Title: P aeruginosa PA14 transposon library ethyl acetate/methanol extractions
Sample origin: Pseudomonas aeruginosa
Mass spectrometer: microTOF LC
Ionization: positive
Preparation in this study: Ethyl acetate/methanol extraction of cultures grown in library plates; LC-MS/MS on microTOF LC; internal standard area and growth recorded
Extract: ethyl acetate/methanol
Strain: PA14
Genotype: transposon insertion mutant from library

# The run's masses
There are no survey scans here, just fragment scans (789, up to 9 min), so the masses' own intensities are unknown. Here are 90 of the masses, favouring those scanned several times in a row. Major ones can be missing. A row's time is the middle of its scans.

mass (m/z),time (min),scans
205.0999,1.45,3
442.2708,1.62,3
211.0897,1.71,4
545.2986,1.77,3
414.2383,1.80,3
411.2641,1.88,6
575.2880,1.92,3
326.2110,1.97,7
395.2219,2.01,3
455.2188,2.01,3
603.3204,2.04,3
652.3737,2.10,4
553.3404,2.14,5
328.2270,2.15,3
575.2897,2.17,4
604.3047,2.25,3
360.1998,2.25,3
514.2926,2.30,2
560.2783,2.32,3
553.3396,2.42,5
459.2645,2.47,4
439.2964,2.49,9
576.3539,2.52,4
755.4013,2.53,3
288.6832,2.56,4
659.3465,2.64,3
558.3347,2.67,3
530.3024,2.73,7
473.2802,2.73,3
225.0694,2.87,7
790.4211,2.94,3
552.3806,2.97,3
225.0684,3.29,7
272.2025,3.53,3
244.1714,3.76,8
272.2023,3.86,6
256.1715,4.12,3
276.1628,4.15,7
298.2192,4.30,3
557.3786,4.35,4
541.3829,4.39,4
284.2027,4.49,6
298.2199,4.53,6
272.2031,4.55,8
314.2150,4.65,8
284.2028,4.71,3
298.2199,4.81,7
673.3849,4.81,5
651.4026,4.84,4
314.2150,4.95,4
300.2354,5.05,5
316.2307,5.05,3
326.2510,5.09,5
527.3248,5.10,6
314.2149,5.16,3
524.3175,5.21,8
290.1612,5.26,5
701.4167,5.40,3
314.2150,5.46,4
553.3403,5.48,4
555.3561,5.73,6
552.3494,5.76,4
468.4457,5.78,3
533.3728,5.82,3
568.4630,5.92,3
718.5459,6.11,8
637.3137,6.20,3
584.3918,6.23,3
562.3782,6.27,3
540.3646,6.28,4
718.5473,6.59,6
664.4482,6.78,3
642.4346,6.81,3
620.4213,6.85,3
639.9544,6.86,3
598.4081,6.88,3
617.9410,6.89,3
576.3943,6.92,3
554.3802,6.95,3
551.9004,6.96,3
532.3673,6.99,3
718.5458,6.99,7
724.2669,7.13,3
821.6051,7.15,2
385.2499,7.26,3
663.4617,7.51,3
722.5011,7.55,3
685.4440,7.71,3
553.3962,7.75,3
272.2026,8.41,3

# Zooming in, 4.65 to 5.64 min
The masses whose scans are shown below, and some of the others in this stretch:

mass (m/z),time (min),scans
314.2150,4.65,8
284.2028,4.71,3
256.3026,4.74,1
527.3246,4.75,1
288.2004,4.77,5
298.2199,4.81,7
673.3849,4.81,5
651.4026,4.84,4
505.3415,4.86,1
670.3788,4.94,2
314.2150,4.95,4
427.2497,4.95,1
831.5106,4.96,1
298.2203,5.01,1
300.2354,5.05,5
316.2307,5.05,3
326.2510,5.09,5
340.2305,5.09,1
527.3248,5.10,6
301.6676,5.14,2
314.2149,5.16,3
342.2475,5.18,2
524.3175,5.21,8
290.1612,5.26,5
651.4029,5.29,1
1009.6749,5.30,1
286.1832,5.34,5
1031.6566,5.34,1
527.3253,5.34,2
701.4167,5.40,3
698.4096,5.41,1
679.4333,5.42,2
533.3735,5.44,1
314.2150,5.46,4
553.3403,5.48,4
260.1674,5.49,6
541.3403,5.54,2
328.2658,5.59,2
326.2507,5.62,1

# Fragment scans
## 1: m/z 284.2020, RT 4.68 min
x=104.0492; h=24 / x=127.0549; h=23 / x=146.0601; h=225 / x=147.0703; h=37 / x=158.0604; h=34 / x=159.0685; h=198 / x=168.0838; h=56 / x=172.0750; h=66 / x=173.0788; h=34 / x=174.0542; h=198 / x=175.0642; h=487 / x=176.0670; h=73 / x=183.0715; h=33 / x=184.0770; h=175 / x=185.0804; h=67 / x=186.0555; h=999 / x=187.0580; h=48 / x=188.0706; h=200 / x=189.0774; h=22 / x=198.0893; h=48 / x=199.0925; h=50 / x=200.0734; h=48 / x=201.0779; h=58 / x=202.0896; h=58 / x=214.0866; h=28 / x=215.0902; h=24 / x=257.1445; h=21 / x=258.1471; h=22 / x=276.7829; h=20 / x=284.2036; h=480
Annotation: Reads as calcium adduct ion (CaC13H30N3O+).

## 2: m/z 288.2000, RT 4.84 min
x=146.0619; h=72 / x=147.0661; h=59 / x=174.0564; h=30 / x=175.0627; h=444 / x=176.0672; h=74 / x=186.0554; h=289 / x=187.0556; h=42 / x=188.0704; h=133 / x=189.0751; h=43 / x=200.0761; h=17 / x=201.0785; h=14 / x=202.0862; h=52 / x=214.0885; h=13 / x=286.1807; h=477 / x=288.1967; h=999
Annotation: Reads as calcium adduct ion (CaC17H30N+).

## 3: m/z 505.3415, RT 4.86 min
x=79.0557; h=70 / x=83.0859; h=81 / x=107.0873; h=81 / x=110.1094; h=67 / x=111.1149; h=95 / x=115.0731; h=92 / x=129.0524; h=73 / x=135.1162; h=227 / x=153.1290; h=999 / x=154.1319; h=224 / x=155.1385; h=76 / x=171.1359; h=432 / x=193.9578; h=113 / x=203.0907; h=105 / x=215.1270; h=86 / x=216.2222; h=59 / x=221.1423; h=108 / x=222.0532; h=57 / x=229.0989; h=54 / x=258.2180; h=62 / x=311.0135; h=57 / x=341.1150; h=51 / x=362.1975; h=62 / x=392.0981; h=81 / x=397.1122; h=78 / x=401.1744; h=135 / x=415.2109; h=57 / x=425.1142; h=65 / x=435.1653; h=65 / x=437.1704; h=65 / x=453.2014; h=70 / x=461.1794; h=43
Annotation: [M+H]+ of C26H48O9; a weak lead is Rha-C10-C10, CCCCCCCC(CC(=O)O)OC(=O)CC(CCCCCCC)OC1OC(C)C(O)C(O)C1O or something close to it.
Possible structures for C26H48O9 [M+H]+ (probability): Rha-C10-C10, CCCCCCCC(CC(=O)O)OC(=O)CC(CCCCCCC)OC1OC(C)C(O)C(O)C1O, p=0.34; CCCCCCCCCCCC(CC(=O)OC(CCC)CC(=O)O)OC1OC(C)C(O)C(O)C1O, p=0.05; something else, p=0.61
Peak assignments: m/z 79.0557 C6H7+; m/z 83.0859 C6H11+; m/z 107.0873 C8H11+; m/z 135.1162 C10H15+; m/z 153.1290 C10H17O+; m/z 171.1359 C10H19O2+; m/z 203.0907 C9H15O5+; m/z 215.1270 C11H19O4+; m/z 229.0989 C18H13+

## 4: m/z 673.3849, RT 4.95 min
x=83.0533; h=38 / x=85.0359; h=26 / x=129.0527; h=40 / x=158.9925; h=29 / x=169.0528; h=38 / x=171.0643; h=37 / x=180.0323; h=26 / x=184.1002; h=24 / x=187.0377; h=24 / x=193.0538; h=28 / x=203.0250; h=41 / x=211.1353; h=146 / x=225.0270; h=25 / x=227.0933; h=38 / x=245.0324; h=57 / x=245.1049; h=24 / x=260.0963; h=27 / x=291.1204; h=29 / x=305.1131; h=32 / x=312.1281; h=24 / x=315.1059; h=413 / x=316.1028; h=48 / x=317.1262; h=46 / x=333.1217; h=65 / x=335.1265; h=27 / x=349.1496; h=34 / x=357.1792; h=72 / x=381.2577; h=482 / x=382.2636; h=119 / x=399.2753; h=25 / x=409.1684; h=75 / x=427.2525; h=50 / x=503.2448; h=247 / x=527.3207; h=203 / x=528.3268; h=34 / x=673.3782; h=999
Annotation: [M+Na]+ of C32H58O13; a weak lead is Rha-Rha-C10-C10, CCCCCCCC(CC(=O)O)OC(=O)CC(CCCCCCC)OC1OC(C)C(O)C(O)C1OC1OC(C)C(O)C(O)C1O or something close to it. Class: Fatty Acyls.
Peak assignments: m/z 158.9925 C5H3O6+; m/z 211.1353 C12H19O3+; m/z 227.0933 C11H15O5+; m/z 381.2577 C20H38NaO5+; m/z 427.2525 C19H39O10+; m/z 673.3782 precursor

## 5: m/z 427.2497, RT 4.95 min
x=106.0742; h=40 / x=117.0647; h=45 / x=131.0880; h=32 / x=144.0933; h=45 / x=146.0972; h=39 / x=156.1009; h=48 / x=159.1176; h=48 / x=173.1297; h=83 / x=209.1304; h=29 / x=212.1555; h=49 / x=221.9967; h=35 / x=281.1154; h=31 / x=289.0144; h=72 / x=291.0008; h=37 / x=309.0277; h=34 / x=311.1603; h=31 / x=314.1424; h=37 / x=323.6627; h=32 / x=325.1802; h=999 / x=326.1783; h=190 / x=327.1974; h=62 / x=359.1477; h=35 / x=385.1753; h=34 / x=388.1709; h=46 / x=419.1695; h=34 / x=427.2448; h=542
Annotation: [M+Na]+ of C24H36O5; a weak lead is lovastatin, CCC(C)C(=O)OC1CC(C)C=C2C=CC(C)C(CCC3CC(O)CC(=O)O3)C21 or something close to it.
Possible structures for C24H36O5 [M+Na]+ (probability): lovastatin, CCC(C)C(=O)OC1CC(C)C=C2C=CC(C)C(CCC3CC(O)CC(=O)O3)C21, p=0.26; CC1C=C2C=CC(C)C(CCC3CC(O)CC(=O)O3)C2C(OC(=O)C(C)(C)C)C1, p=0.10; CCCCC(=O)OC1CC(C)C=C2C=CC(C)C(CCC3CC(O)CC(=O)O3)C21, p=0.07; CC(C)CC(=O)OC1CC(C)C=C2C=CC(C)C(CCC3CC(O)CC(=O)O3)C21, p=0.04; CCC(C)C(=O)OC1CC(C)C=C2C=C(C)CC(CCC3CC(O)CC(=O)O3)C21, p=0.03; something else, p=0.50
Peak assignments: m/z 159.1176 C12H15+; m/z 327.1974 C21H27O3+; m/z 427.2448 precursor

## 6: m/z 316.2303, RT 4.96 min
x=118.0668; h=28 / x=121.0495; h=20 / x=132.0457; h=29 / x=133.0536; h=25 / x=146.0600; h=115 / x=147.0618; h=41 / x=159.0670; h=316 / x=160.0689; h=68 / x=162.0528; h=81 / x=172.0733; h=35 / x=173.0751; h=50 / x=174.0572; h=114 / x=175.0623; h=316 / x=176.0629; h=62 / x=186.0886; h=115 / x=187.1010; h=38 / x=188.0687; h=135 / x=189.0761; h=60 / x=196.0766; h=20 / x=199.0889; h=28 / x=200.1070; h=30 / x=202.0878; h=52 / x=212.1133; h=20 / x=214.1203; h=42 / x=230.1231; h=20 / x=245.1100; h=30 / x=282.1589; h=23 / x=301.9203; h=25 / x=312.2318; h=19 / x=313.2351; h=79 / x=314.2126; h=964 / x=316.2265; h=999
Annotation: C20H30NO2+; most likely C20H29NO2 as [M+H]+. No structure assigned.

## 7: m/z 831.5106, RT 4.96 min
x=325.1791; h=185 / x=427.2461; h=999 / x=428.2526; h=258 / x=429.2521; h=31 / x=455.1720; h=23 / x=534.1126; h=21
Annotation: Elutes with scan 5, and the two masses fit one molecule, C24H36O5, as [M+Na]+ there and [2M+Na]+ here. The ion is then C48H72NaO10+.

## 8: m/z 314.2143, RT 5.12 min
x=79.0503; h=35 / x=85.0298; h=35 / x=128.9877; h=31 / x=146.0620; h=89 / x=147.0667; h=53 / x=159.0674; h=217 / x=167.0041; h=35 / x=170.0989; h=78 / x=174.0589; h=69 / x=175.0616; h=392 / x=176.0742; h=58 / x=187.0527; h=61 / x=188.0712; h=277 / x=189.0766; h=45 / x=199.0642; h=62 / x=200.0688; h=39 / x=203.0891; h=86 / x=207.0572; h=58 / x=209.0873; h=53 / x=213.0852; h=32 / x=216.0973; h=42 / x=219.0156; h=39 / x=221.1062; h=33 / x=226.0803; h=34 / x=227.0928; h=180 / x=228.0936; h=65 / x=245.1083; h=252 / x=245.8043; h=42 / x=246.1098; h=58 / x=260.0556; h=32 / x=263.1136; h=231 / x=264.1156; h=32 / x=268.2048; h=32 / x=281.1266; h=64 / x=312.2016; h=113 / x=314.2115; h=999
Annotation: Tentative composition C20H28NO2+.

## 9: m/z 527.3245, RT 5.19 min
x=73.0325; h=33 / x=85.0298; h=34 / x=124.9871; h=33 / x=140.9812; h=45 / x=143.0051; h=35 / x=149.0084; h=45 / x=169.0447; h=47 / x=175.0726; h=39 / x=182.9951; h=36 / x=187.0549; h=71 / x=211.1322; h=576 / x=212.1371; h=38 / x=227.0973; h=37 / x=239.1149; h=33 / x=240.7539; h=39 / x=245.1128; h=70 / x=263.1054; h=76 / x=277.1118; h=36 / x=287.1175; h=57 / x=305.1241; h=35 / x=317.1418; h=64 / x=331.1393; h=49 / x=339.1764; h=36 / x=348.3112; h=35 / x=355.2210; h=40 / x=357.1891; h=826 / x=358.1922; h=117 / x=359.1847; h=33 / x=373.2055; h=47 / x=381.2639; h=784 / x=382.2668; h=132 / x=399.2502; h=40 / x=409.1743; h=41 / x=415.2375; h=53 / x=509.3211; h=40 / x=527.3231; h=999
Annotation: [M+Na]+ of C26H48O9; probably Rha-C10-C10, CCCCCCCC(CC(=O)O)OC(=O)CC(CCCCCCC)OC1OC(C)C(O)C(O)C1O or a near isomer. Class: Fatty Acyls.
Peak assignments: m/z 85.0298 C4H5O2+; m/z 149.0084 C4H5O6+; m/z 175.0726 C9H12NaO2+; m/z 339.1764 C16H28NaO6+; m/z 415.2375 C21H35O8+; m/z 527.3231 precursor

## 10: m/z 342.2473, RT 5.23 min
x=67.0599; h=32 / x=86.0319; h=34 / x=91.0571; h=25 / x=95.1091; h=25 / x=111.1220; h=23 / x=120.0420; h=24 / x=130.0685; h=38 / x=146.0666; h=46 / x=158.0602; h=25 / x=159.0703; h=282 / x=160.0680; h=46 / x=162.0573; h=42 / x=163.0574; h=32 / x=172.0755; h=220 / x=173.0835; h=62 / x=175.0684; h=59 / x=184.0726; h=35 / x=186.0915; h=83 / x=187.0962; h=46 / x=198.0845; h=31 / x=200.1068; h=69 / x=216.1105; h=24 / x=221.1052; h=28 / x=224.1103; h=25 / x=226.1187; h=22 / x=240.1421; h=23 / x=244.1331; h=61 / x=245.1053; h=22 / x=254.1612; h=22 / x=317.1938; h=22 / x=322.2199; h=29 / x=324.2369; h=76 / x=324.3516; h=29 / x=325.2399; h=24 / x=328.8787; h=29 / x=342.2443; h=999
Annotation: The ion is C22H32NO2+. This scan alone may not settle the call.

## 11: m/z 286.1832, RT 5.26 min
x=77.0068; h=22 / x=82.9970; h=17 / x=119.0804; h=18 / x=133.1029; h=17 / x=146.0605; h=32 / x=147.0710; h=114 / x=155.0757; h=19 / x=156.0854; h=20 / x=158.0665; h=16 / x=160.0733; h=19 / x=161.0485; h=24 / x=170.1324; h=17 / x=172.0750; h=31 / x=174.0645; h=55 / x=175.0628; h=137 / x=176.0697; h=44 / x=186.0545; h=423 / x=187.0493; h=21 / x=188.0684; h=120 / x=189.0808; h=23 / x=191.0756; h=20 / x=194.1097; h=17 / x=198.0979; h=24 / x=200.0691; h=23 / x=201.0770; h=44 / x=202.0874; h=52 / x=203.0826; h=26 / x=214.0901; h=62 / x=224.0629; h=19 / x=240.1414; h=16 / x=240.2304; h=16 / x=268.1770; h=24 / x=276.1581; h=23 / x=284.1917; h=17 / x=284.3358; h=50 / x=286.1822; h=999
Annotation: C18H24NO2+; most likely C18H23NO2 as [M+H]+. No structure assigned. Class: Quinolines and derivatives. This scan alone may not settle the call.
Possible structures for C18H23NO2 [M+H]+ (probability): 1-hydroxy-2-(non-1-en-1-yl)quinolin-4-one, CCCCCCCC=Cc1cc(=O)c2ccccc2n1O, p=0.25; CCCCCCCC=Cc1[nH]c2ccccc2c(=O)c1O (in silico), p=0.09; something else, p=0.66
Peak assignments: m/z 133.1029 C10H13+; m/z 146.0605 C9H8NO+; m/z 172.0750 C11H10NO+; m/z 176.0697 C10H10NO2+; m/z 186.0545 C11H8NO2+; m/z 188.0684 C11H10NO2+; m/z 200.0691 C12H10NO2+; m/z 202.0874 C12H12NO2+; m/z 286.1822 precursor

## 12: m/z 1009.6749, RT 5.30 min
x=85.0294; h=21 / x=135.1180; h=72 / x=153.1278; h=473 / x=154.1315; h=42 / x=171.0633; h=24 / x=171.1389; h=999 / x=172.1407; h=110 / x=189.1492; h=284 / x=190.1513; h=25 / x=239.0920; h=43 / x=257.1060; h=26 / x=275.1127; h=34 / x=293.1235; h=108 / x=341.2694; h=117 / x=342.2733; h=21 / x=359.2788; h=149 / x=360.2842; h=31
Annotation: [2M+H]+ of C26H48O9; a weak lead is Rha-C10-C10, CCCCCCCC(CC(=O)O)OC(=O)CC(CCCCCCC)OC1OC(C)C(O)C(O)C1O or something close to it. This ion alone may not settle the call.
Peak assignments: m/z 135.1180 C10H15+; m/z 153.1278 C10H17O+; m/z 171.1389 C10H19O2+; m/z 189.1492 C10H21O3+; m/z 239.0920 C12H15O5+; m/z 293.1235 C12H21O8+; m/z 341.2694 C20H37O4+; m/z 359.2788 C20H39O5+

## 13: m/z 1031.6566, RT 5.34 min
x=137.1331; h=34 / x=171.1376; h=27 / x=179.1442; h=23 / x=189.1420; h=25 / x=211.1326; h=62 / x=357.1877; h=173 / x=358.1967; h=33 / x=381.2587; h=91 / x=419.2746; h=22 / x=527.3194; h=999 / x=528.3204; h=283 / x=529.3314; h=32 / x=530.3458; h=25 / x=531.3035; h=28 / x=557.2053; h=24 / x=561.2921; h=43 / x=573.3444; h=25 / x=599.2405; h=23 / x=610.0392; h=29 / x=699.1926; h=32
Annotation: Comes out with scan 12, and together they fit one molecule, C26H48O9, as [2M+H]+ there and [2M+Na]+ here. So this ion is probably C52H96NaO18+.

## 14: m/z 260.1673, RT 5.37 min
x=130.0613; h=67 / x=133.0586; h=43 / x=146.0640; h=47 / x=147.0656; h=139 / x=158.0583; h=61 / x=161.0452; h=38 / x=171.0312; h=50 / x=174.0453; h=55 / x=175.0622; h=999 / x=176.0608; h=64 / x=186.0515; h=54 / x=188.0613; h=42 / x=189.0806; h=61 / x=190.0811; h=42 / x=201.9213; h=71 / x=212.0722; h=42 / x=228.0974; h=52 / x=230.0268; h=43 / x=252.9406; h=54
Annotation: Reads as calcium adduct ion (CaC15H26N+).

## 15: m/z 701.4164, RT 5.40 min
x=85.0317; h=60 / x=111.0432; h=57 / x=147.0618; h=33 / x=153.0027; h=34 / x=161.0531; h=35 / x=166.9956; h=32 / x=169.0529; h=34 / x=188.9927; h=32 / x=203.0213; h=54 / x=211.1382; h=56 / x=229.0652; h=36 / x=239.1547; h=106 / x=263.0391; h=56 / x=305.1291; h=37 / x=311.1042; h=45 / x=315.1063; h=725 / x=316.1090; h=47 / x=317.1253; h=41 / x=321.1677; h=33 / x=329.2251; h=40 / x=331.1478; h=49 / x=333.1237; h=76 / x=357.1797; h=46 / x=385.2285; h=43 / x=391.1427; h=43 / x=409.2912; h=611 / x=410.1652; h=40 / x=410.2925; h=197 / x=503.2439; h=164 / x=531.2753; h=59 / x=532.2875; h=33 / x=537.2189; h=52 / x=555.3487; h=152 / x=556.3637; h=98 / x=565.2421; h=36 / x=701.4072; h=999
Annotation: [M+Na]+ of C34H62O13; a weak lead is CCCCCCCCCC(CC(=O)O)OC(=O)CC(CCCCCCC)OC1OC(C)C(O)C(O)C1OC1OC(C)C(O)C(O)C1O or something close to it. Class: Fatty Acyls.
Possible structures for C34H62O13 [M+Na]+ (probability): CCCCCCCCCC(CC(=O)O)OC(=O)CC(CCCCCCC)OC1OC(C)C(O)C(O)C1OC1OC(C)C(O)C(O)C1O, p=0.38; something else, p=0.62
Peak assignments: m/z 229.0652 C17H9O+; m/z 317.1253 C14H21O8+; m/z 391.1427 C13H27O13+; m/z 555.3487 C28H52NaO9+; m/z 701.4072 precursor

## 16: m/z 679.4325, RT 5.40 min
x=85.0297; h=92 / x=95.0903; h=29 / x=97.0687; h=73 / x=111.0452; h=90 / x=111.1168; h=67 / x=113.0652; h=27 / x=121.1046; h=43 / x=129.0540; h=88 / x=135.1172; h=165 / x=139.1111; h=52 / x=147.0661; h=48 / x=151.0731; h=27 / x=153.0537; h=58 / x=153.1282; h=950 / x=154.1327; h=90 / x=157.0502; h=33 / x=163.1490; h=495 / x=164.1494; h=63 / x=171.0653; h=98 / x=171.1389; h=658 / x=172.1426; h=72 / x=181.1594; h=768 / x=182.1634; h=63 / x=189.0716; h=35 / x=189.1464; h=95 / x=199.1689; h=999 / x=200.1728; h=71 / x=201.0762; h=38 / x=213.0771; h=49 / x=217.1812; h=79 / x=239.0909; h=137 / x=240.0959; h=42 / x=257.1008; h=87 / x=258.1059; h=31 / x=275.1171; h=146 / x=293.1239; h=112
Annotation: Elutes with scan 15, and the two masses fit one molecule, C34H62O13, as [M+Na]+ there and [M+H]+ here. From this scan alone: [M+H]+ of C34H62O13; a weak lead is CCCCCCCCCC(CC(=O)OC(CCCCCCC)CC(=O)O)OC1OC(C)C(O)C(O)C1OC1OC(C)C(O)C(O)C1O or something close to it.
Possible structures for C34H62O13 [M+H]+ (probability): CCCCCCCCCC(CC(=O)OC(CCCCCCC)CC(=O)O)OC1OC(C)C(O)C(O)C1OC1OC(C)C(O)C(O)C1O, p=0.18; CCCCCCCCCC(CC(=O)O)OC(=O)CC(CCCCCCC)OC1OC(C)C(O)C(O)C1OC1OC(C)C(O)C(O)C1O, p=0.14; something else, p=0.68
Peak assignments: m/z 85.0297 C4H5O2+; m/z 111.0452 C6H7O2+; m/z 111.1168 C8H15+; m/z 129.0540 C6H9O3+; m/z 135.1172 C10H15+; m/z 139.1111 C9H15O+; m/z 147.0661 C6H11O4+; m/z 153.0537 C8H9O3+; m/z 153.1282 C10H17O+; m/z 163.1490 C12H19+; m/z 171.0653 C8H11O4+; m/z 171.1389 C10H19O2+; m/z 181.1594 C12H21O+; m/z 189.1464 C10H21O3+; m/z 199.1689 C12H23O2+; m/z 213.0771 C10H13O5+; m/z 217.1812 C12H25O3+; m/z 239.0909 C12H15O5+; m/z 257.1008 C12H17O6+; m/z 293.1239 C12H21O8+

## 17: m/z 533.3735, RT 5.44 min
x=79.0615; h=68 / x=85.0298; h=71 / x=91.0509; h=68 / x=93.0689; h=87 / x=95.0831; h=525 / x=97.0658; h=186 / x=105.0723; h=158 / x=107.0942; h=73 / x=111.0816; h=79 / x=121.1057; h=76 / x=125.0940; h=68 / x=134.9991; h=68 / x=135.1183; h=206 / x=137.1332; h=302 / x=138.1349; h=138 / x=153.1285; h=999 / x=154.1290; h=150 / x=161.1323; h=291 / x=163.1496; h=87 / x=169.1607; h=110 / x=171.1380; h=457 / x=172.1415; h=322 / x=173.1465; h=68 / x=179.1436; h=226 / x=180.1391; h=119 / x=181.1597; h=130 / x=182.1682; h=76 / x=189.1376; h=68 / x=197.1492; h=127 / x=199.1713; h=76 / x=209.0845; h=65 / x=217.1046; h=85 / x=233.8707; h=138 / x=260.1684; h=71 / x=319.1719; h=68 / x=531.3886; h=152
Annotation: C28H53O9+; most likely C28H52O9 as [M+H]+. No structure assigned. This scan alone may not settle the call.
Possible structures for C28H52O9 [M+H]+ (probability): CCCCCCCCCC(CC(=O)O)OC(=O)CC(CCCCCCC)OC1OC(C)C(O)C(O)C1O, p=0.31; CCCCCCCCCC(CC(=O)OC(CCCCCCC)CC(=O)O)OC1OC(C)C(O)C(O)C1O, p=0.22; something else, p=0.47
Peak assignments: m/z 85.0298 C4H5O2+; m/z 93.0689 C7H9+; m/z 97.0658 C6H9O+; m/z 111.0816 C7H11O+; m/z 135.1183 C10H15+; m/z 137.1332 C10H17+; m/z 153.1285 C10H17O+; m/z 161.1323 C12H17+; m/z 163.1496 C12H19+; m/z 171.1380 C10H19O2+; m/z 179.1436 C12H19O+; m/z 181.1597 C12H21O+; m/z 199.1713 C12H23O2+; m/z 217.1046 C10H17O5+; m/z 319.1719 C15H27O7+

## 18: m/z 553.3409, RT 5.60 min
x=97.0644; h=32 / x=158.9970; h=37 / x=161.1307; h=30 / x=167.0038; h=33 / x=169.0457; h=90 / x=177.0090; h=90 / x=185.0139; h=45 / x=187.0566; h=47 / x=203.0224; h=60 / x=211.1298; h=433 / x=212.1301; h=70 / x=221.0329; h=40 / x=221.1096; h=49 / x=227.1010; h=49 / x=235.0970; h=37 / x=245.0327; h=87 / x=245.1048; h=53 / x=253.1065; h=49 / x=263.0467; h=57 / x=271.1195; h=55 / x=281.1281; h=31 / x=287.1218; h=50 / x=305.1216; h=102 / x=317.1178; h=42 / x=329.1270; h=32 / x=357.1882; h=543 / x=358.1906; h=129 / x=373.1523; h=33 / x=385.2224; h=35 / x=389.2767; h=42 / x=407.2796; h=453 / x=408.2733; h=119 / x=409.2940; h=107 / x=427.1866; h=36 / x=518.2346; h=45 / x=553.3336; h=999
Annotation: C28H50NaO9+; most likely C28H50O9 as [M+Na]+. No structure assigned. This scan alone may not settle the call.
Possible structures for C28H50O9 [M+Na]+ (probability): CCCCCCC=CCC(CC(=O)OC(CCCCCCC)CC(=O)O)OC1OC(C)C(O)C(O)C1O, p=0.15; CCCCCCCC=CC(CC(=O)O)OC(=O)CC(CCCCCCC)OC1OC(C)C(O)C(O)C1O (in silico), p=0.05; something else, p=0.80
Peak assignments: m/z 97.0644 C6H9O+; m/z 169.0457 C6H10NaO4+; m/z 187.0566 C6H12NaO5+; m/z 211.1298 C10H20NaO3+; m/z 235.0970 C13H15O4+; m/z 271.1195 C13H19O6+; m/z 317.1178 C12H22NaO8+; m/z 553.3336 precursor

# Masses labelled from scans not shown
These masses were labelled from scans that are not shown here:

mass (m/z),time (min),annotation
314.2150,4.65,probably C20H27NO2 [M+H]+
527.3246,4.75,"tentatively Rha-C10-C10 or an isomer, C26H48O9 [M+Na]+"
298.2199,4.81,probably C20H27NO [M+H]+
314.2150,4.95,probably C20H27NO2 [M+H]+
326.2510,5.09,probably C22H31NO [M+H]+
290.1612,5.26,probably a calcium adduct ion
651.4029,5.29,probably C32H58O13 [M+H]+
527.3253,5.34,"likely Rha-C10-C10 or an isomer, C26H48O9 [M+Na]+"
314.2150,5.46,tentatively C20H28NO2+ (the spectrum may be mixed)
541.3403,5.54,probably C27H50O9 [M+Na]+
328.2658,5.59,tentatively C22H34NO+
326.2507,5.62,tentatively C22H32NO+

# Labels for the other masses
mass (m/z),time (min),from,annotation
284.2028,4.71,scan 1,probably a calcium adduct ion
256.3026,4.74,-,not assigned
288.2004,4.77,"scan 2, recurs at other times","probably a calcium adduct ion (perhaps background, or a peak's tail)"
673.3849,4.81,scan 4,"tentatively Rha-Rha-C10-C10 or an isomer, C32H58O13 [M+Na]+"
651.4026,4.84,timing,probably [M+H]+ of the molecule that gives 673.3849 (tentatively Rha-Rha-C10-C10 or an isomer)
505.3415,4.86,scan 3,"tentatively Rha-C10-C10 or an isomer, C26H48O9 [M+H]+"
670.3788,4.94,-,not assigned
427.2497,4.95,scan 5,"tentatively lovastatin or an isomer, C24H36O5 [M+Na]+"
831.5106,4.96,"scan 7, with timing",probably [2M+Na]+ of the molecule that gives 427.2497 (tentatively lovastatin or an isomer)
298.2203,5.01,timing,probably [M+H-H2O]+ of the molecule that gives 316.2307 (C20H29NO2)
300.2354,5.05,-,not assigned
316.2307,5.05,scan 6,probably C20H29NO2 [M+H]+
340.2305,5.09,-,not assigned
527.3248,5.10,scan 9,"likely Rha-C10-C10 or an isomer, C26H48O9 [M+Na]+"
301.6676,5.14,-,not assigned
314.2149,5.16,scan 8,tentatively C20H28NO2+
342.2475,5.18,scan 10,probably C22H32NO2+
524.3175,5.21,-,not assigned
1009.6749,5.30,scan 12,"tentatively Rha-C10-C10 or an isomer, C26H48O9 [2M+H]+"
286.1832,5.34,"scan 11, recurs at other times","probably C18H23NO2 [M+H]+ (perhaps background, or a peak's tail)"
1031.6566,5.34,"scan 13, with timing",probably [2M+Na]+ of the molecule that gives 527.3253 (likely Rha-C10-C10 or an isomer)
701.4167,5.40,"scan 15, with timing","tentatively CCCCCCCCCC(CC(=O)O)OC(=O)CC(CCCCCCC)OC1OC(C)C(O)C(O)C1OC1OC(C)C(O)C(O)C1O or an isomer, C34H62O13 [M+Na]+, though it may just be [M+Na]+ of the molecule that gives 679.4333 (C34H62O13)"
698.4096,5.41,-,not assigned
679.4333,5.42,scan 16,"tentatively CCCCCCCCCC(CC(=O)OC(CCCCCCC)CC(=O)O)OC1OC(C)C(O)C(O)C1OC1OC(C)C(O)C(O)C1O or an isomer, C34H62O13 [M+H]+"
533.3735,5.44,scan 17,probably C28H52O9 [M+H]+
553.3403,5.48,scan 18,probably C28H50O9 [M+Na]+
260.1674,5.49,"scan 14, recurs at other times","probably a calcium adduct ion (perhaps background, or a peak's tail)"

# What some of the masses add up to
- At 4.81 min, 2 masses probably come from one molecule, tentatively Rha-Rha-C10-C10 or an isomer (C32H58O13): 673.3849 [M+Na]+ and 651.4026 [M+H]+.
- At 4.95 min, 2 masses probably come from one molecule, tentatively lovastatin or an isomer (C24H36O5): 427.2497 [M+Na]+ and 831.5106 [2M+Na]+.
- At 5.05 min, 2 masses probably come from one molecule, C20H29NO2: 316.2307 [M+H]+ and 298.2203 [M+H-H2O]+.
- At 5.34 min, 2 masses probably come from one molecule, likely Rha-C10-C10 or an isomer (C26H48O9): 527.3253 [M+Na]+ and 1031.6566 [2M+Na]+.